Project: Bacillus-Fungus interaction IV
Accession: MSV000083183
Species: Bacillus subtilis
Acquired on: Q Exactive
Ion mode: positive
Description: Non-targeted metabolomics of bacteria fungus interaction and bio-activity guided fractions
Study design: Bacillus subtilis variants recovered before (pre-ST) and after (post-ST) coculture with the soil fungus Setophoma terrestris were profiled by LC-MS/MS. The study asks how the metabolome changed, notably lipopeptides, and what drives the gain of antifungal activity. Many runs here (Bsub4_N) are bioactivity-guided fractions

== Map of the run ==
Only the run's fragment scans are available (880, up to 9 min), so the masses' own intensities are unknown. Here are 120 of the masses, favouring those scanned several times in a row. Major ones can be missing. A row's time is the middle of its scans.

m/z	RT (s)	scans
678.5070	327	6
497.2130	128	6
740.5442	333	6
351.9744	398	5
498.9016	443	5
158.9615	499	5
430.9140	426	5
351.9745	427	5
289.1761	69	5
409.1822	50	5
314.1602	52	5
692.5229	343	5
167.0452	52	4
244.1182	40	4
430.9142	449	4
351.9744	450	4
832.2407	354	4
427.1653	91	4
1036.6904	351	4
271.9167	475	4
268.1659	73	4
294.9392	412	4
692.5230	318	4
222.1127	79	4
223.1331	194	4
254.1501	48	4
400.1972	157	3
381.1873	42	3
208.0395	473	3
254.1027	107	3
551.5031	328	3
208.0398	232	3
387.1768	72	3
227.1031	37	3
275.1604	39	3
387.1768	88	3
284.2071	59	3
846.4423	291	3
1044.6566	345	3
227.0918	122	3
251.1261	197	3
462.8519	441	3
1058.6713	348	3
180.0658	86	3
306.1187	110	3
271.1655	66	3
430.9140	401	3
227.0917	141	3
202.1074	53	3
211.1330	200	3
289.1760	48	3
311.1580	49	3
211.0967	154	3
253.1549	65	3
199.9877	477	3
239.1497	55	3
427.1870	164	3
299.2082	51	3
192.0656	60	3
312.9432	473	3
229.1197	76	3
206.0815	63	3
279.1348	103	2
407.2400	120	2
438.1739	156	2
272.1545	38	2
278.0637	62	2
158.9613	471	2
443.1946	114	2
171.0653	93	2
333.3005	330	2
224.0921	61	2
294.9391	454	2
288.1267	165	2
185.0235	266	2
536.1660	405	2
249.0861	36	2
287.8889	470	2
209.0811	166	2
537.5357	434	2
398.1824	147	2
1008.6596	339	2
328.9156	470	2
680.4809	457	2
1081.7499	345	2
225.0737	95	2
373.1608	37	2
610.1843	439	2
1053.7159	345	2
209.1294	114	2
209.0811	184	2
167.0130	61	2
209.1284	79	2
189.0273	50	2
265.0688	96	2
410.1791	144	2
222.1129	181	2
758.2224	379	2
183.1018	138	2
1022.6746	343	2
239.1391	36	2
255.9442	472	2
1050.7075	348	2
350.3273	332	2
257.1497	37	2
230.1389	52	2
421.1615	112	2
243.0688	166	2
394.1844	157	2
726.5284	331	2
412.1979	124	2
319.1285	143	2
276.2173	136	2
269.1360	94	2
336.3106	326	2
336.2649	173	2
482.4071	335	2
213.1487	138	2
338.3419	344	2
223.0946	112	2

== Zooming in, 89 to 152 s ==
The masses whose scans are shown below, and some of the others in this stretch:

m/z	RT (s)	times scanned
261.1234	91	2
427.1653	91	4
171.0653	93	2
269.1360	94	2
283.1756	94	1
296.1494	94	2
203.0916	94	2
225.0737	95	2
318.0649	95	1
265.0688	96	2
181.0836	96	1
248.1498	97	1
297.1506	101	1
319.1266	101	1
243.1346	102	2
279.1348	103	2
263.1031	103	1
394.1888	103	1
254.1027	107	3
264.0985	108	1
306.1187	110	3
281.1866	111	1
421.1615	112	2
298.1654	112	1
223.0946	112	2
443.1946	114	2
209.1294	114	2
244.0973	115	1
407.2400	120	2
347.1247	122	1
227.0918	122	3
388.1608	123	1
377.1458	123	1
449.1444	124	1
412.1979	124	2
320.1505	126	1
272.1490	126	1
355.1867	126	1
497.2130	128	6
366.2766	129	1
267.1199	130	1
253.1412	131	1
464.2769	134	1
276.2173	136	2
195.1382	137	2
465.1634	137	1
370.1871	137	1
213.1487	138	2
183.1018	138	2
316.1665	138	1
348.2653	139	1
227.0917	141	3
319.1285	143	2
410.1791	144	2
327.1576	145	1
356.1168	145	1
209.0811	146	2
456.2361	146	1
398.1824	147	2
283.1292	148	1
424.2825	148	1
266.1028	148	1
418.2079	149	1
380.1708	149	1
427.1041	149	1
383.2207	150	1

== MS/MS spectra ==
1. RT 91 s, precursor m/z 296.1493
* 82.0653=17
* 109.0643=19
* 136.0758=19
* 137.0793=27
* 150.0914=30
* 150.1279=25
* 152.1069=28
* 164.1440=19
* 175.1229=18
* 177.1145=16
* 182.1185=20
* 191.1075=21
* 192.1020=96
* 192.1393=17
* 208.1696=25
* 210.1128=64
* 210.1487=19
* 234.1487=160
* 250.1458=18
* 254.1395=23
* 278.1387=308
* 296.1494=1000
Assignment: Likely formula C15H21NO5 ([M+H]+, ion C15H22NO5+).
Peak formulas, by exact mass: 296.1494 = C15H22NO5+ precursor | 278.1387 = C15H20NO4+ loss of H2O | 254.1395 = C13H20NO4+ loss of C2H2O | 234.1487 = C14H20NO2+ loss of CH2O3 | 210.1487 = C12H20NO2+ loss of C3H2O3 | 210.1128 = C11H16NO3+ loss of C4H6O2 | 208.1696 = C13H22NO+ loss of C2O4 | 192.1393 = C12H18NO+ loss of C3H4O4 | 192.1020 = C11H14NO2+ loss of C4H8O3 | 191.1075 = C12H15O2+ loss of C3H7NO3 | 182.1185 = C10H16NO2+ loss of C5H6O3 | 164.1440 = C11H18N+ loss of C4H4O5 | 152.1069 = C9H14NO+ loss of C6H8O4 | 150.1279 = C10H16N+ loss of C5H6O5 | 150.0914 = C9H12NO+ loss of C6H10O4 | 136.0758 = C8H10NO+ loss of C7H12O4 | 109.0643 = C7H9O+ loss of C8H13NO4 | 82.0653 = C5H8N+

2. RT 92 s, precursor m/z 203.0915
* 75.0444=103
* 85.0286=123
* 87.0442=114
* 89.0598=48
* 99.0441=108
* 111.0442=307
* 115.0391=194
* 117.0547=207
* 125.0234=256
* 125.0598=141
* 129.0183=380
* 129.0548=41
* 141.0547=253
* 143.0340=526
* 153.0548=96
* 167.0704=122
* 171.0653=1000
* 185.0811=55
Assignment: The ion is C9H15O5+.
Peak formulas, by exact mass: 185.0811 = C9H13O4+ loss of H2O | 171.0653 = C8H11O4+ loss of CH4O | 167.0704 = C9H11O3+ loss of 2 H2O | 153.0548 = C8H9O3+ | 143.0340 = C6H7O4+ loss of C3H8O | 141.0547 = C7H9O3+ loss of C2H6O2 | 129.0548 = C6H9O3+ loss of C3H6O2 | 129.0183 = C5H5O4+ loss of C4H10O | 125.0598 = C7H9O2+ loss of C2H6O3 | 125.0234 = C6H5O3+ | 117.0547 = C5H9O3+ loss of C4H6O2 | 115.0391 = C5H7O3+ loss of C4H8O2 | 111.0442 = C6H7O2+ loss of C3H8O3 | 99.0441 = C5H7O2+ loss of C4H8O3 | 89.0598 = C4H9O2+ loss of C5H6O3 | 87.0442 = C4H7O2+ loss of C5H8O3 | 85.0286 = C4H5O2+ loss of C5H10O3 | 75.0444 = C3H7O2+ loss of C6H8O3

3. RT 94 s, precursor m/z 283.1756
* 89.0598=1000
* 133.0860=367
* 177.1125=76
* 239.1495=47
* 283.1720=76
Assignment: [M+H]+ of C12H26O7, probably Hexaethylene glycol, OCCOCCOCCOCCOCCOCCO. Likely class: Organooxygen compounds.
Structure candidates for C12H26O7 [M+H]+, most likely first: Hexaethylene glycol, OCCOCCOCCOCCOCCOCCO, p=83% | other, p=17%
Peak formulas, by exact mass: 239.1495 = C10H23O6+ loss of C2H4O | 177.1125 = C8H17O4+ from *CCOCCOCCOCCO | 133.0860 = C6H13O3+ from *CCOCCOCCO | 89.0598 = C4H9O2+ from *CCOCCO

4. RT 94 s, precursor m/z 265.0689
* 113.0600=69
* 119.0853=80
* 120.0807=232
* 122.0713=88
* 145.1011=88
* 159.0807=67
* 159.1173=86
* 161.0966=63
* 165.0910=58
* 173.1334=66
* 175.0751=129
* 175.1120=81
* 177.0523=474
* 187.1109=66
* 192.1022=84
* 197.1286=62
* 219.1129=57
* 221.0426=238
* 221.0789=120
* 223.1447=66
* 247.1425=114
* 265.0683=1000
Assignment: Precursor loses CO2 to 221.0789. By mass alone: 122.0713 C6H8N3+, 119.0853 C9H11+, 113.0600 C6H9O2+.

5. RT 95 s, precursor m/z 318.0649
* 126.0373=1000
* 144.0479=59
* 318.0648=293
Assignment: Candidate ion formulas, none certain: C12H16NO7S+, score 0.88. If right, neutral C12H15NO7S, [M+H]+. Under C12H16NO7S+: assigned product ions: 144.0479 C6H10NOS+, 126.0373 C6H8NS+.

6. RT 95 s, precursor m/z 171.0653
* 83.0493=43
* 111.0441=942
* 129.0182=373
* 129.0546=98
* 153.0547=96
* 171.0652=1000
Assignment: The ion is C8H11O4+.
Peak formulas, by exact mass: 171.0652 = C8H11O4+ precursor | 153.0547 = C8H9O3+ loss of H2O | 129.0546 = C6H9O3+ loss of C2H2O | 129.0182 = C5H5O4+ loss of C3H6 | 111.0441 = C6H7O2+ loss of C2H4O2 | 83.0493 = C5H7O+ loss of C3H4O3

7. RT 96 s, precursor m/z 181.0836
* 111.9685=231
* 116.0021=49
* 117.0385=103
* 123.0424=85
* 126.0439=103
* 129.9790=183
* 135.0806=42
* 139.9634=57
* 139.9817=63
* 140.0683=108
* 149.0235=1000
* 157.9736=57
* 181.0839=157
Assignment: The ion is C8H14NaO3+. May be an in-source fragment. Some main peaks are unassigned, so the spectrum may be mixed.

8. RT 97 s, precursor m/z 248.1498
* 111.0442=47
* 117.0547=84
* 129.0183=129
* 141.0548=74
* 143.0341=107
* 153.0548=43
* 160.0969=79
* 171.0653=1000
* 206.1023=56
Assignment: Ion formula probably C11H22NO5+.
Peak formulas, by exact mass: 206.1023 = C8H16NO5+ loss of C3H6 | 171.0653 = C8H11O4+ | 160.0969 = C7H14NO3+ loss of C4H8O2 | 153.0548 = C8H9O3+ | 129.0183 = C5H5O4+ | 117.0547 = C5H9O3+ loss of C6H13NO2 | 111.0442 = C6H7O2+

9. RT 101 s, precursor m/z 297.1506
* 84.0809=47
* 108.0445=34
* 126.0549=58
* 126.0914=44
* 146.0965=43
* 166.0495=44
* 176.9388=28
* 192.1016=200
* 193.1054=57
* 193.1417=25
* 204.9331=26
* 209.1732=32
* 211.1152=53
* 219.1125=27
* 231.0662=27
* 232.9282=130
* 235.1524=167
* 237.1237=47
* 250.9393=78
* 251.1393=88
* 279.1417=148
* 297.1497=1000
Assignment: By mass alone: 84.0809 C5H10N+. Possible markers: 84.0809 (lysine or pipecolate immonium).

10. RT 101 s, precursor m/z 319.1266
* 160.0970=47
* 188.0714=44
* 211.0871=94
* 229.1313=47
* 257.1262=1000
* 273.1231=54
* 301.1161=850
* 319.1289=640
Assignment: Precursor loses H2O to 301.1161. Candidate ion formulas, none certain: C14H20N2NaO5+, score 0.62. If right, neutral C14H20N2O5, [M+Na]+. Under C14H20N2NaO5+: assigned ions: 301.1161 C14H18N2NaO4+, 257.1262 C13H18N2NaO2+, 229.1313 C12H18N2NaO+, 211.0871 C13H11N2O+, 188.0714 C11H10NO2+, 160.0970 C7H14NO3+.

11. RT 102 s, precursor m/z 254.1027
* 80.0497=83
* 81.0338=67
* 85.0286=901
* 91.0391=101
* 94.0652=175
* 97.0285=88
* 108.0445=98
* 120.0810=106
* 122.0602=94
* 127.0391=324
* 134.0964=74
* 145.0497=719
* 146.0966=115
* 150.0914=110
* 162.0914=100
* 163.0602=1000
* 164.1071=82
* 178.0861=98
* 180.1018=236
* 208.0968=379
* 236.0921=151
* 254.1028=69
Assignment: The ion is C12H16NO5+.
Peak formulas, by exact mass: 254.1028 = C12H16NO5+ precursor | 236.0921 = C12H14NO4+ loss of H2O | 208.0968 = C11H14NO3+ loss of CH2O2 | 180.1018 = C10H14NO2+ loss of C2H2O3 | 178.0861 = C10H12NO2+ loss of C2H4O3 | 164.1071 = C10H14NO+ loss of C2H2O4 | 163.0602 = C6H11O5+ loss of C6H5N | 162.0914 = C10H12NO+ loss of C2H4O4 | 150.0914 = C9H12NO+ loss of C3H4O4 | 146.0966 = C10H12N+ loss of C2H4O5 | 145.0497 = C6H9O4+ loss of C6H7NO | 134.0964 = C9H12N+ loss of C3H4O5 | 127.0391 = C6H7O3+ loss of C6H9NO2 | 122.0602 = C7H8NO+ loss of C5H8O4 | 120.0810 = C8H10N+ loss of C4H6O5 | 108.0445 = C6H6NO+ loss of C6H10O4 | 97.0285 = C5H5O2+ loss of C7H11NO3 | 94.0652 = C6H8N+ loss of C6H8O5 | 91.0391 = C3H7O3+ loss of C9H9NO2 | 85.0286 = C4H5O2+ loss of C8H11NO3 | 81.0338 = C5H5O+ loss of C7H11NO4 | 80.0497 = C5H6N+ loss of C7H10O5

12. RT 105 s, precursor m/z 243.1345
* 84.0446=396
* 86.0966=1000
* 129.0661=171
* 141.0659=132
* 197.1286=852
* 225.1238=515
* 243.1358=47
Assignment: Likely formula C11H18N2O4 ([M+H]+, ion C11H19N2O4+).
Structure candidates for C11H18N2O4 [M+H]+, most likely first: 3-(5-butan-2-yl-3,6-dioxopiperazin-2-yl)propanoic acid, CCC(C)C1NC(=O)C(CCC(=O)O)NC1=O, p=7% | PyroglutamylIsoleucine, CCC(C)C(NC(=O)C1CCC(=O)N1)C(=O)O, p=6% | Pyroglutamylleucine, CC(C)CC(NC(=O)C1CCC(=O)N1)C(=O)O, p=5% | other, p=82%
Peak formulas, by exact mass: 243.1358 = C11H19N2O4+ precursor | 225.1238 = C11H17N2O3+ loss of H2O | 197.1286 = C10H17N2O2+ loss of CH2O2 | 141.0659 = C6H9N2O2+ loss of C5H10O2 | 129.0661 = C5H9N2O2+ loss of C6H10O2 | 86.0966 = C5H12N+ loss of C6H7NO4 | 84.0446 = C4H6NO+ loss of C7H13NO3

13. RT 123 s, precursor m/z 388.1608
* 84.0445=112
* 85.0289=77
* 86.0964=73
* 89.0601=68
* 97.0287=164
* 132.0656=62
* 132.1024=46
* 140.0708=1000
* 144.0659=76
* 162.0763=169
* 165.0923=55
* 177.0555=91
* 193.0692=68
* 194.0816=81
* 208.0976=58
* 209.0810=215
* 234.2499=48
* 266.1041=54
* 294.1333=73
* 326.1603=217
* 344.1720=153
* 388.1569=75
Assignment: Precursor loses CO2 to 344.1720. Candidate ion formulas, none certain: C17H26NO9+, score 0.88. Under C17H26NO9+: fragments: 344.1720 C16H26NO7+, 326.1603 C16H24NO6+, 294.1333 C15H20NO5+, 209.0810 C11H13O4+, 208.0976 C11H14NO3+, 194.0816 C10H12NO3+, 177.0555 C10H9O3+, 162.0763 C6H12NO4+, 97.0287 C5H5O2+, 89.0601 C4H9O2+, 85.0289 C4H5O2+.

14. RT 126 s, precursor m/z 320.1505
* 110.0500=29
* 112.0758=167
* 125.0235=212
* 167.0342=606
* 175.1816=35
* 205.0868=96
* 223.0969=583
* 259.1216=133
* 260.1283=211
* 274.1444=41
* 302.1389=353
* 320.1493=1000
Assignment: Likely formula C17H21NO5 ([M+H]+, ion C17H22NO5+).
Peak formulas, by exact mass: 320.1493 = C17H22NO5+ precursor | 302.1389 = C17H20NO4+ loss of H2O | 274.1444 = C16H20NO3+ loss of CH2O2 | 260.1283 = C15H18NO3+ loss of C2H4O2 | 259.1216 = C15H17NO3+• | 223.0969 = C12H15O4+ loss of C5H7NO | 205.0868 = C12H13O3+ loss of C5H9NO2 | 167.0342 = C8H7O4+ loss of C9H15NO | 125.0235 = C6H5O3+ loss of C11H17NO2 | 112.0758 = C6H10NO+

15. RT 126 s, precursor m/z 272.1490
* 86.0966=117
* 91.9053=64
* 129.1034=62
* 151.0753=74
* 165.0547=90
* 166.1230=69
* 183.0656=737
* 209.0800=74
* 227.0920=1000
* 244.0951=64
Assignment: Ion formula probably C13H22NO5+.
Peak formulas, by exact mass: 227.0920 = C11H15O5+ loss of C2H7N | 183.0656 = C9H11O4+ loss of C4H11NO | 166.1230 = C10H16NO+ loss of C3H6O4 | 151.0753 = C9H11O2+ loss of C4H11NO3 | 86.0966 = C5H12N+ loss of C8H10O5

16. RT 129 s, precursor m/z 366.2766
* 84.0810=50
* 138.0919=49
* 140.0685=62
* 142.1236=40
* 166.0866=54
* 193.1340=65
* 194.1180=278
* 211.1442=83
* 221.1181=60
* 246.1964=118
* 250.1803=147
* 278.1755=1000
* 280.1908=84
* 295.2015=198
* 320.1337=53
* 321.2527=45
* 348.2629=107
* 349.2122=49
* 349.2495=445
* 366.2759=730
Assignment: Ion formula probably C20H36N3O3+.
Peak formulas, by exact mass: 366.2759 = C20H36N3O3+ precursor | 349.2495 = C20H33N2O3+ loss of NH3 | 321.2527 = C19H33N2O2+ loss of CH3NO | 295.2015 = C16H27N2O3+ loss of C4H9N | 280.1908 = C16H26NO3+ loss of C4H10N2 | 278.1755 = C16H24NO3+ loss of C4H12N2 | 250.1803 = C15H24NO2+ loss of C5H12N2O | 246.1964 = C15H24N3+ loss of C5H12O3 | 221.1181 = C13H17O3+ loss of C7H19N3 | 211.1442 = C11H19N2O2+ loss of C9H17NO | 194.1180 = C11H16NO2+ loss of C9H20N2O | 193.1340 = C11H17N2O+ loss of C9H19NO2 | 166.0866 = C9H12NO2+ | 142.1236 = C8H16NO+ | 138.0919 = C8H12NO+ | 84.0810 = C5H10N+

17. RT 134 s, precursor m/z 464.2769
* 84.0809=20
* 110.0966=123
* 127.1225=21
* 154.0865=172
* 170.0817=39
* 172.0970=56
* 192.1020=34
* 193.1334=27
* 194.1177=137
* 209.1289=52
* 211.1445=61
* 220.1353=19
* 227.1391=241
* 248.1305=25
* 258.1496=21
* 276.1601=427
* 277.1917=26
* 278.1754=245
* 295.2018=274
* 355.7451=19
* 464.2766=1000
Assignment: By mass alone: 172.0970 C8H14NO3+, 170.0817 C8H12NO3+, 154.0865 C8H12NO2+, 110.0966 C7H12N+.

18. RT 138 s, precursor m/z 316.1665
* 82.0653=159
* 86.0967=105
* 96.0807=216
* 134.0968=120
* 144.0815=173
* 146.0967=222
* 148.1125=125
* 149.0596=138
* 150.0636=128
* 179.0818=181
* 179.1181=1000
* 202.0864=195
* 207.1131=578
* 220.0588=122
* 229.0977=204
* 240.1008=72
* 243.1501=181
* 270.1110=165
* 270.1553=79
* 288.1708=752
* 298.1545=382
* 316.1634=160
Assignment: Likely formula C17H21N3O3 ([M+H]+, ion C17H22N3O3+).
Peak formulas, by exact mass: 316.1634 = C17H22N3O3+ precursor | 298.1545 = C17H20N3O2+ loss of H2O | 288.1708 = C16H22N3O2+ loss of CO | 243.1501 = C15H19N2O+ loss of C2H3NO2 | 229.0977 = C13H13N2O2+ loss of C4H9NO | 207.1131 = C11H15N2O2+ loss of C6H7NO | 202.0864 = C12H12NO2+ loss of C5H10N2O | 179.1181 = C10H15N2O+ loss of C7H7NO2 | 179.0818 = C9H11N2O2+ loss of C8H11NO | 149.0596 = C9H9O2+ loss of C8H13N3O | 148.1125 = C10H14N+ loss of C7H8N2O3 | 146.0967 = C10H12N+ loss of C7H10N2O3 | 144.0815 = C10H10N+ loss of C7H12N2O3 | 134.0968 = C9H12N+ loss of C8H10N2O3 | 96.0807 = C6H10N+ | 86.0967 = C5H12N+ | 82.0653 = C5H8N+

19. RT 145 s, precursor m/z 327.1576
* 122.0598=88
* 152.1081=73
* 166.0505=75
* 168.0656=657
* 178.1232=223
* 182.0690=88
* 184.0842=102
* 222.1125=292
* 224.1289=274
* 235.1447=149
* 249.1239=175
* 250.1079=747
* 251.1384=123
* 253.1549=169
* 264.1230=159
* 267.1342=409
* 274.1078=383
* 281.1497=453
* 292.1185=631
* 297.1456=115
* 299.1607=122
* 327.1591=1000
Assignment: Unknown.

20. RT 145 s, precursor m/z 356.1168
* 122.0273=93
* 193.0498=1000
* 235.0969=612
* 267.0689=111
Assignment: The ion is C16H22NO6S+. Likely class: Carboxylic acids and derivatives.
Peak formulas, by exact mass: 267.0689 = C13H15O4S+ loss of C3H7NO2 | 235.0969 = C13H15O4+ loss of C3H7NO2S | 193.0498 = C10H9O4+ loss of C6H13NO2S | 122.0273 = C3H8NO2S+

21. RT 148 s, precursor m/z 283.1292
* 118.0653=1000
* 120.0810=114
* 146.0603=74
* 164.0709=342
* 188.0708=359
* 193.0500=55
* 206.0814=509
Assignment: Likely formula C13H15NO5 ([M+NH4]+, ion C13H19N2O5+).
Structure candidates for C13H15NO5 [M+NH4]+, most likely first: CC(=O)NC(C(=O)O)C(OC(C)=O)c1ccccc1 (in silico), p=17% | other, p=83%
Peak formulas, by exact mass: 206.0814 = C11H12NO3+ loss of C2H7NO2 | 193.0500 = C10H9O4+ loss of C3H10N2O | 188.0708 = C11H10NO2+ | 164.0709 = C9H10NO2+ loss of C4H9NO3 | 146.0603 = C9H8NO+ loss of C4H11NO4 | 120.0810 = C8H10N+ loss of C5H9NO5 | 118.0653 = C8H8N+ loss of C5H11NO5

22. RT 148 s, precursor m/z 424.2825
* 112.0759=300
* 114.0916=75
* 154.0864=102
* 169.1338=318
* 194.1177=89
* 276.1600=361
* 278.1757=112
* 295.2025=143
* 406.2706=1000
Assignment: Candidate ion formulas, none certain: C22H38N3O5+, score 0.68. If right, neutral C22H37N3O5, [M+H]+. Under C22H38N3O5+: fragment formulas: 406.2706 C22H36N3O4+, 295.2025 C16H27N2O3+, 278.1757 C16H24NO3+, 276.1600 C16H22NO3+, 194.1177 C11H16NO2+, 169.1338 C9H17N2O+, 154.0864 C8H12NO2+, 114.0916 C6H12NO+, 112.0759 C6H10NO+.

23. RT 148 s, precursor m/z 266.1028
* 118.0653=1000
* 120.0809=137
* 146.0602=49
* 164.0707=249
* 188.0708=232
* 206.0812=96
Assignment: Comes out with scan 21, and the two masses fit one molecule, C13H15NO5, as [M+NH4]+ there and [M+H]+ here. The ion is then C13H16NO5+.
Structure candidates for C13H15NO5 [M+H]+, most likely first: CC(=O)NC(C(=O)O)C(OC(C)=O)c1ccccc1 (in silico), p=11% | other, p=89%
Peak formulas, by exact mass: 206.0812 = C11H12NO3+ loss of C2H4O2 | 188.0708 = C11H10NO2+ loss of C2H6O3 | 164.0707 = C9H10NO2+ loss of C4H6O3 | 146.0602 = C9H8NO+ loss of C4H8O4 | 120.0809 = C8H10N+ loss of C5H6O5 | 118.0653 = C8H8N+ loss of C5H8O5

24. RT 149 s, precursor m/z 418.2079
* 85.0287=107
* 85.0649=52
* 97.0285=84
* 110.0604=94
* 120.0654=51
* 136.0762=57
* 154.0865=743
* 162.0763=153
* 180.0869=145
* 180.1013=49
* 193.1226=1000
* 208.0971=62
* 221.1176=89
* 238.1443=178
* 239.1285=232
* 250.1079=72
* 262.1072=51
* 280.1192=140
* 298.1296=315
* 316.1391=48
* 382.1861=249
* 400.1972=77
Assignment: Ion formula probably C19H32NO9+.
Peak formulas, by exact mass: 400.1972 = C19H30NO8+ loss of H2O | 382.1861 = C19H28NO7+ loss of 2 H2O | 316.1391 = C14H22NO7+ loss of C5H10O2 | 298.1296 = C14H20NO6+ loss of C5H12O3 | 239.1285 = C13H19O4+ loss of C6H13NO5 | 238.1443 = C13H20NO3+ loss of C6H12O6 | 221.1176 = C13H17O3+ loss of C6H15NO6 | 208.0971 = C11H14NO3+ | 193.1226 = C12H17O2+ | 180.1013 = C10H14NO2+ | 180.0869 = C6H14NO5+ | 162.0763 = C6H12NO4+ | 154.0865 = C8H12NO2+ | 97.0285 = C5H5O2+ | 85.0649 = C5H9O+ | 85.0287 = C4H5O2+

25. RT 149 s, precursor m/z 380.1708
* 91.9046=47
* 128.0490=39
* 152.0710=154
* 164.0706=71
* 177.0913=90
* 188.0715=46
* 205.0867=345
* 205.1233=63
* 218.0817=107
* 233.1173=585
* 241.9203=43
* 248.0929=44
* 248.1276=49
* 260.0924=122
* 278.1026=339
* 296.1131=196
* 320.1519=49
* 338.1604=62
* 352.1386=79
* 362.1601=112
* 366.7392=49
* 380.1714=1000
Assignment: Ion formula probably C19H26NO7+. This ion alone may not settle the call.
Peak formulas, by exact mass: 380.1714 = C19H26NO7+ precursor | 362.1601 = C19H24NO6+ loss of H2O | 352.1386 = C17H22NO7+ loss of C2H4 | 338.1604 = C17H24NO6+ loss of C2H2O | 296.1131 = C14H18NO6+ loss of C5H8O | 278.1026 = C14H16NO5+ loss of C5H10O2 | 260.0924 = C14H14NO4+ loss of C5H12O3 | 248.1276 = C14H18NO3+ loss of C5H8O4 | 248.0929 = C13H14NO4+ loss of C6H12O3 | 233.1173 = C14H17O3+ loss of C5H9NO4 | 218.0817 = C12H12NO3+ loss of C7H14O4 | 205.1233 = C13H17O2+ loss of C6H9NO5 | 205.0867 = C12H13O3+ loss of C7H13NO4 | 188.0715 = C11H10NO2+ loss of C8H16O5 | 177.0913 = C11H13O2+ | 164.0706 = C9H10NO2+ | 152.0710 = C8H10NO2+ | 128.0490 = C9H6N+

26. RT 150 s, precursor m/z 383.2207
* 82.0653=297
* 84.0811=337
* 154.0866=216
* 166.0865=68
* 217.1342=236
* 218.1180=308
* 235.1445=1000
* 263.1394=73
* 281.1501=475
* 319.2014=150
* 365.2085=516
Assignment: By mass alone: 154.0866 C8H12NO2+, 84.0811 C5H10N+, 82.0653 C5H8N+. Possible markers: 84.0811 (lysine or pipecolate immonium).

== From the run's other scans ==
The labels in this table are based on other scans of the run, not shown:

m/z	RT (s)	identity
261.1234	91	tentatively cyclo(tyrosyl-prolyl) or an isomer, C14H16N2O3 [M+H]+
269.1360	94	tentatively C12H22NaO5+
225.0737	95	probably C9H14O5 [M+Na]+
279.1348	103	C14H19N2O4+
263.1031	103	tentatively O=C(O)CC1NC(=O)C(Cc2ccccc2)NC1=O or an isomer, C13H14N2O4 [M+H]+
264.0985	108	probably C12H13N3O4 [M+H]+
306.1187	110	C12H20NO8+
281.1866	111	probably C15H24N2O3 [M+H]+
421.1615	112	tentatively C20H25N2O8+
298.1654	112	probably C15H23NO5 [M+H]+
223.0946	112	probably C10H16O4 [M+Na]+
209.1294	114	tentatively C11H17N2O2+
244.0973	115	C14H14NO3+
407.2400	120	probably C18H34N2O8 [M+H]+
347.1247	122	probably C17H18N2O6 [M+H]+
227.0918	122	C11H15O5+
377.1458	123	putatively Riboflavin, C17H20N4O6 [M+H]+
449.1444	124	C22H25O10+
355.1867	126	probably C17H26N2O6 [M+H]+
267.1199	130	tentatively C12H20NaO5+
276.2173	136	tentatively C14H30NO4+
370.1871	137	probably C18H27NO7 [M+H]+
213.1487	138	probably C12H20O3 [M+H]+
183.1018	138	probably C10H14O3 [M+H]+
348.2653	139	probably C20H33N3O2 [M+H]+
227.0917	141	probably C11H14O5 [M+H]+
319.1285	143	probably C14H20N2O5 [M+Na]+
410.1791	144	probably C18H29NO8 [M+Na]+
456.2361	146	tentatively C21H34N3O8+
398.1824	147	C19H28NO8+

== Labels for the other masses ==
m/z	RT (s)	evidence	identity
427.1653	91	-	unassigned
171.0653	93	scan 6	C8H11O4+
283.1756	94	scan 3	likely Hexaethylene glycol, C12H26O7 [M+H]+, usually a lab contaminant
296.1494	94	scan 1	probably C15H21NO5 [M+H]+
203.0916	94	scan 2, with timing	probably [M+H]+ of the molecule that gives 225.0737 (C9H14O5)
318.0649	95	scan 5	unassigned
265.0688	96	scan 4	unassigned
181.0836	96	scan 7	probably C8H14NaO3+ (the spectrum may be mixed)
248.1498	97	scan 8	tentatively C11H22NO5+
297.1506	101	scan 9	unassigned
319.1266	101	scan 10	unassigned
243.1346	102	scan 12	probably C11H18N2O4 [M+H]+
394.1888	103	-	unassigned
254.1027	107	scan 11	C12H16NO5+
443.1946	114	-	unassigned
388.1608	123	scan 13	unassigned
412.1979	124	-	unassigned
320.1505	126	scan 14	probably C17H21NO5 [M+H]+
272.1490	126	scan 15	tentatively C13H22NO5+
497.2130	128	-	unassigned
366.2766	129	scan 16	tentatively C20H36N3O3+
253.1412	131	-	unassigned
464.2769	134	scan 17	unassigned
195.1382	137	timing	probably [M+H-H2O]+ of the molecule that gives 213.1487 (C12H20O3)
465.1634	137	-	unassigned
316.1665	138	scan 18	probably C17H21N3O3 [M+H]+
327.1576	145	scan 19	unassigned
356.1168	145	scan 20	C16H22NO6S+
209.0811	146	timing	probably [M+H-H2O]+ of the molecule that gives 227.0917 (C11H14O5)
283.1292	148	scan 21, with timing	probably [M+NH4]+ of the molecule that gives 266.1028 (C13H15NO5)
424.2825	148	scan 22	unassigned
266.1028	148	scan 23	probably C13H15NO5 [M+H]+
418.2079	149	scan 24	tentatively C19H32NO9+
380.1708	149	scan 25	tentatively C19H26NO7+
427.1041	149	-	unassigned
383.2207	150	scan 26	unassigned

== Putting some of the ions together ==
- At 95 s, 2 masses probably come from one molecule, C9H14O5: 225.0737 [M+Na]+ and 203.0916 [M+H]+.
- At 138 s, 2 masses probably come from one molecule, C12H20O3: 213.1487 [M+H]+ and 195.1382 [M+H-H2O]+.
- At 141 s, 2 masses probably come from one molecule, C11H14O5: 227.0917 [M+H]+ and 209.0811 [M+H-H2O]+.
- At 148 s, 2 masses probably come from one molecule, C13H15NO5: 266.1028 [M+H]+ and 283.1292 [M+NH4]+.